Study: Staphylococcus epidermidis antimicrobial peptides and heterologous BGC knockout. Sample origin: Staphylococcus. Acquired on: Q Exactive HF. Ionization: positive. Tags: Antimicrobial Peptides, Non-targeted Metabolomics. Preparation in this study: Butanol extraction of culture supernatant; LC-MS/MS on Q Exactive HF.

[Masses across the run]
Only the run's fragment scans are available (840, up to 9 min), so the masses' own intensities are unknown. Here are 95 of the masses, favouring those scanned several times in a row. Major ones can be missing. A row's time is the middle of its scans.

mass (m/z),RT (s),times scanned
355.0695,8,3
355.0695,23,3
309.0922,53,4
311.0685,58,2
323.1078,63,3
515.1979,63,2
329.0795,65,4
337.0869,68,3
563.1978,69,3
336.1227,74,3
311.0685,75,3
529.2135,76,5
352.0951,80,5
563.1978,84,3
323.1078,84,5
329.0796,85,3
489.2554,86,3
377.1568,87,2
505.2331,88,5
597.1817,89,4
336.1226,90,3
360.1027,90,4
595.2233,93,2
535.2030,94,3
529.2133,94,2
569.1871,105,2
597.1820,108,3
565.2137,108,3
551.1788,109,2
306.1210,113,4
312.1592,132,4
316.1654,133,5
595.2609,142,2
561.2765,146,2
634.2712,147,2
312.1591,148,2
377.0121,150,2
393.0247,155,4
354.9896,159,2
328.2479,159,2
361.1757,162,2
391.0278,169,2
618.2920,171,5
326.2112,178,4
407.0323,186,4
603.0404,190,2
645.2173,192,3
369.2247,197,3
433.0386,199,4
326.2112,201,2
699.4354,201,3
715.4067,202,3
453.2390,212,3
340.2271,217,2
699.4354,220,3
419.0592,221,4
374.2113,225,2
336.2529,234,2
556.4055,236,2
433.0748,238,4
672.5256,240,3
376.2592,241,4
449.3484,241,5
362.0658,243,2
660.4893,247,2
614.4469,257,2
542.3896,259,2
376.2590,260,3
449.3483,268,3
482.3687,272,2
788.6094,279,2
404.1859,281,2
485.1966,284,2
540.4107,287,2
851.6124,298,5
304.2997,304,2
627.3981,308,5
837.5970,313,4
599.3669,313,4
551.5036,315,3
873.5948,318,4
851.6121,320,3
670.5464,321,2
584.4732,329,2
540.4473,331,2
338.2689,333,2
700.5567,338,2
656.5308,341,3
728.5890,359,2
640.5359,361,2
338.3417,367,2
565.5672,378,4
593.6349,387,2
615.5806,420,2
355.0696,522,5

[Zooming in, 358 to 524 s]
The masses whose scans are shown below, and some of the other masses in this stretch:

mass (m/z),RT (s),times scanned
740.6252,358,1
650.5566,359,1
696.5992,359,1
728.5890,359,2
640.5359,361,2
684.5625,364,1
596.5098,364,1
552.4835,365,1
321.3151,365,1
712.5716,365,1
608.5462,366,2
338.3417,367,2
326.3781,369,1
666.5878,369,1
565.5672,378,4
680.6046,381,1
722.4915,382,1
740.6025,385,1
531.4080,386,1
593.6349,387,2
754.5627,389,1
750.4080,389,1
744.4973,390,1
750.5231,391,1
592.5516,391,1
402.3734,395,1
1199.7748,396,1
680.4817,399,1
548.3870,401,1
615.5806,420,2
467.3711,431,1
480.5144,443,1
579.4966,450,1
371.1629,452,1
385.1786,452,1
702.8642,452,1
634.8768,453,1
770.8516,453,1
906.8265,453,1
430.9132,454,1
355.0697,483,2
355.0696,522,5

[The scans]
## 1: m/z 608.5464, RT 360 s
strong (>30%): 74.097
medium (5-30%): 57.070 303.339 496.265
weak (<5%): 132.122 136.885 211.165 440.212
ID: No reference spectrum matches. No formula scored well. Low-mass fragments fit 74.097 C4H12N+, 57.070 C4H9+.

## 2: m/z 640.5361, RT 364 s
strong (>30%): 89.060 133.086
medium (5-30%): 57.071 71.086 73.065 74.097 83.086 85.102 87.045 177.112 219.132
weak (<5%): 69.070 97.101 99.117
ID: [M+NH4]+ of C34H70O9; a weak lead is CCCCCCCCCCCCCCCCCCOCCOCCOCCOCCOCCOCCOCCOCCO or something close to it. (p = 0.62). Class: Organooxygen compounds.
Peaks: 57.071 C4H9+; 69.070 C5H9+; 71.086 C5H11+; 73.065 C4H9O+; 83.086 C6H11+; 85.102 C6H13+; 87.045 C4H7O2+; 97.101 C7H13+

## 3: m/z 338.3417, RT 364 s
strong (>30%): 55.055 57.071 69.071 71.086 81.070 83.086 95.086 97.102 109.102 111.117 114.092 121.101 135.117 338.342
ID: Likely formula C22H43NO ([M+H]+, ion C22H44NO+). (p = 0.94). Class: Fatty Acyls.
Peaks: 55.055 C4H7+; 57.071 C4H9+; 69.071 C5H9+; 71.086 C5H11+; 81.070 C6H9+; 83.086 C6H11+; 95.086 C7H11+; 97.102 C7H13+; 109.102 C8H13+; 111.117 C8H15+; 114.092 C6H12NO+; 121.101 C9H13+; 135.117 C10H15+; 338.342 C22H44NO+ precursor

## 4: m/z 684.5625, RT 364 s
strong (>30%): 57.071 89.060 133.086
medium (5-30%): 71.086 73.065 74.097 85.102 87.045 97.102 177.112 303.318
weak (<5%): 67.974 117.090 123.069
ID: [M+NH4]+ of C36H74O10; a weak lead is CCCCCCCCCCCCCCCCCCOCCOCCOCCOCCOCCOCCOCCOCCOCCO or something close to it. (p = 0.60). Class: Organooxygen compounds.
Peaks: 57.071 C4H9+; 71.086 C5H11+; 73.065 C4H9O+; 85.102 C6H13+; 87.045 C4H7O2+; 97.102 C7H13+; 117.090 C6H13O2+

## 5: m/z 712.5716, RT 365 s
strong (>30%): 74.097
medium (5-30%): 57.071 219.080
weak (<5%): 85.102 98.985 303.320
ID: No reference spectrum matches. No formula scored well. Low-mass fragments fit 74.097 C4H12N+, 57.071 C4H9+.

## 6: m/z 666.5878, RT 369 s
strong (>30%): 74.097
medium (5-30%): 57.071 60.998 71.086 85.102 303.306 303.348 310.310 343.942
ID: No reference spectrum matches. No formula scored well. Low-mass fragments fit 85.102 C6H13+, 74.097 C4H12N+, 71.086 C5H11+.

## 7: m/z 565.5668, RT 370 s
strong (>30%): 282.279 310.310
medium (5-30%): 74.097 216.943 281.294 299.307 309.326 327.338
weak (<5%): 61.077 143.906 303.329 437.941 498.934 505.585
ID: [M+H]+ of C36H72N2O2; probably N-[2-(hexadecanoylamino)ethyl]octadecanamide, CCCCCCCCCCCCCCCCCC(=O)NCCNC(=O)CCCCCCCCCCCCCCC or a near isomer. (p = 0.72).
Peaks: 74.097 C4H12N+; 282.279 C18H36NO+; 299.307 C18H39N2O+; 310.310 C20H40NO+; 327.338 C20H43N2O+

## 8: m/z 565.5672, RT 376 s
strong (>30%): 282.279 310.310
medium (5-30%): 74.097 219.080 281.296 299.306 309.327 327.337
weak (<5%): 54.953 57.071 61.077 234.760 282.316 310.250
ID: [M+H]+ of C36H72N2O2; probably N-[2-(hexadecanoylamino)ethyl]octadecanamide, CCCCCCCCCCCCCCCCCC(=O)NCCNC(=O)CCCCCCCCCCCCCCC or a near isomer. (p = 0.73). Class: Fatty Acyls.
Peaks: 74.097 C4H12N+; 281.296 C18H37N2+; 282.279 C18H36NO+; 299.306 C18H39N2O+; 309.327 C20H41N2+; 310.310 C20H40NO+; 327.337 C20H43N2O+

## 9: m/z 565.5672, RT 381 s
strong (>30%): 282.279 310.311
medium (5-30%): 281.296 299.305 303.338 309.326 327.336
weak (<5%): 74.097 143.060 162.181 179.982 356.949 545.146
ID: [M+H]+ of C36H72N2O2; probably N-[2-(hexadecanoylamino)ethyl]octadecanamide, CCCCCCCCCCCCCCCCCC(=O)NCCNC(=O)CCCCCCCCCCCCCCC or a near isomer. (p = 0.73). Class: Fatty Acyls.
Peaks: 281.296 C18H37N2+; 282.279 C18H36NO+; 310.311 C20H40NO+

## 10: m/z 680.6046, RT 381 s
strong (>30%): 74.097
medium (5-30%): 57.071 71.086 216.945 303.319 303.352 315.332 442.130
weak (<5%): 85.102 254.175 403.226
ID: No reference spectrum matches. No formula scored well. Low-mass fragments fit 74.097 C4H12N+, 71.086 C5H11+.

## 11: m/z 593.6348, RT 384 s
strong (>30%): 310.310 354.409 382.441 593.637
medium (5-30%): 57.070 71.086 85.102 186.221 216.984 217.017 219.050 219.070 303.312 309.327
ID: Composition C39H81N2O+; not identified further.

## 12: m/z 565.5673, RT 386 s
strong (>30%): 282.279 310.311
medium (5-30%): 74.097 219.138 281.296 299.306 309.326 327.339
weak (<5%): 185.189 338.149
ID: [M+H]+ of C36H72N2O2; probably N-[2-(hexadecanoylamino)ethyl]octadecanamide, CCCCCCCCCCCCCCCCCC(=O)NCCNC(=O)CCCCCCCCCCCCCCC or a near isomer. (p = 0.73). Class: Fatty Acyls.
Peaks: 74.097 C4H12N+; 281.296 C18H37N2+; 282.279 C18H36NO+; 299.306 C18H39N2O+; 310.311 C20H40NO+; 327.339 C20H43N2O+

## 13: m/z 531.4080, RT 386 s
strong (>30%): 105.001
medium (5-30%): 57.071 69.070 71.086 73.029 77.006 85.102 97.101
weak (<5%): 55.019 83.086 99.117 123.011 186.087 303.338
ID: [M+H]+ of C30H58O5S; probably CCCCCCCCCCCCOC(=O)CCSCCC(=O)OCCCCCCC(O)CCCCC or a near isomer. (p = 0.86). Class: Carboxylic acids and derivatives.
Peaks: 57.071 C4H9+; 69.070 C5H9+; 71.086 C5H11+; 73.029 C3H5O2+; 77.006 C2H5OS+; 85.102 C6H13+; 97.101 C7H13+; 105.001 C3H5O2S+; 123.011 C3H7O3S+

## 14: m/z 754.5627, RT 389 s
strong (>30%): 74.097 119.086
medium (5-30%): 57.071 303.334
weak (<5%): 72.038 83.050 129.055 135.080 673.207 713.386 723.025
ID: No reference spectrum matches. Tentative formulas, best first: C46H76NO7+ 0.33. Low-mass fragments fit 119.086 C9H11+, 74.097 C4H12N+.

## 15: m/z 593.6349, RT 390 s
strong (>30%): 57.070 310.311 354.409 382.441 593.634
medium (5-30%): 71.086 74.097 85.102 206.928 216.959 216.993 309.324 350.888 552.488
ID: Composition C39H81N2O+; not identified further. (p = 0.97).
Peaks: 57.070 C4H9+; 71.086 C5H11+; 74.097 C4H12N+; 85.102 C6H13+; 310.311 C20H40NO+; 382.441 C26H56N+; 593.634 C39H81N2O+ precursor

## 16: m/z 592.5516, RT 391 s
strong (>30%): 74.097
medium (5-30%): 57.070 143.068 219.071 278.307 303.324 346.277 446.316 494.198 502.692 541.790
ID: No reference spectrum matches. No formula scored well. Low-mass fragments fit 74.097 C4H12N+, 57.070 C4H9+.

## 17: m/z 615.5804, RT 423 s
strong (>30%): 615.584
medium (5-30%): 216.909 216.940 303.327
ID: Composition C38H76N2NaO2+; not identified further. This ion alone may not settle the call.

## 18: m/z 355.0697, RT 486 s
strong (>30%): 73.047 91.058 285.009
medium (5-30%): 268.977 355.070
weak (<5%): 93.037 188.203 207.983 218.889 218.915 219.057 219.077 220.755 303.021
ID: Likely siloxane background ion. (p = 0.95)

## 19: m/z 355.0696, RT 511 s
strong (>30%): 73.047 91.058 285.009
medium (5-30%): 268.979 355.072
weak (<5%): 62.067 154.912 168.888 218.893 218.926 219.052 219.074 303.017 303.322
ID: Likely siloxane background ion. (p = 0.95)

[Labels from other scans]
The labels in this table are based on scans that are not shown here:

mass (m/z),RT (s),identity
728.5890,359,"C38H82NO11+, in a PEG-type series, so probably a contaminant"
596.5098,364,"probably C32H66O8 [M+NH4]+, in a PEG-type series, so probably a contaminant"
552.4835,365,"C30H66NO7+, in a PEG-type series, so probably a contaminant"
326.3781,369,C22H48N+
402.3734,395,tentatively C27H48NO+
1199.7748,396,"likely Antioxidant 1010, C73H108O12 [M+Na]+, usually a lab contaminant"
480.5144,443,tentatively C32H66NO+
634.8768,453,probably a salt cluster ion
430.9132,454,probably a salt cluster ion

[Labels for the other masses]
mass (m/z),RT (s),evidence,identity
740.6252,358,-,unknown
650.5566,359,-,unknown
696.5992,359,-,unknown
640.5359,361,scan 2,"tentatively CCCCCCCCCCCCCCCCCCOCCOCCOCCOCCOCCOCCOCCOCCO or an isomer, C34H70O9 [M+NH4]+, usually a lab contaminant"
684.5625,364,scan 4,"tentatively CCCCCCCCCCCCCCCCCCOCCOCCOCCOCCOCCOCCOCCOCCOCCO or an isomer, C36H74O10 [M+NH4]+, usually a lab contaminant"
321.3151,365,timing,probably [M+H-NH3]+ of the molecule that gives 338.3417 (C22H43NO)
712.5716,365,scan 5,unknown
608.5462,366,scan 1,unknown
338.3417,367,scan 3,probably C22H43NO [M+H]+
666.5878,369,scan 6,unknown
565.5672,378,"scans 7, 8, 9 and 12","likely N-[2-(hexadecanoylamino)ethyl]octadecanamide or an isomer, C36H72N2O2 [M+H]+, usually a lab contaminant"
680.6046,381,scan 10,unknown
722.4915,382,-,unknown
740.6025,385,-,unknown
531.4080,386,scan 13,"likely CCCCCCCCCCCCOC(=O)CCSCCC(=O)OCCCCCCC(O)CCCCC or an isomer, C30H58O5S [M+H]+, usually a lab contaminant"
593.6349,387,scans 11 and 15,probably C39H81N2O+
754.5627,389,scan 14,unknown
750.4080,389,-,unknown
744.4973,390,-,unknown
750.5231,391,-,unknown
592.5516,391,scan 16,unknown
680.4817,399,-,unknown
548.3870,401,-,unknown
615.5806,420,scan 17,probably C38H76N2NaO2+
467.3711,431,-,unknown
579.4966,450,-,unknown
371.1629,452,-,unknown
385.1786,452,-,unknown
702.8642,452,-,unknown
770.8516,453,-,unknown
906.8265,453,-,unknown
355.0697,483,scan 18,probably a siloxane background ion
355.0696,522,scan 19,probably a siloxane background ion

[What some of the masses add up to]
- At 367 s, 2 masses probably come from one molecule, C22H43NO: 338.3417 [M+H]+ and 321.3151 [M+H-NH3]+.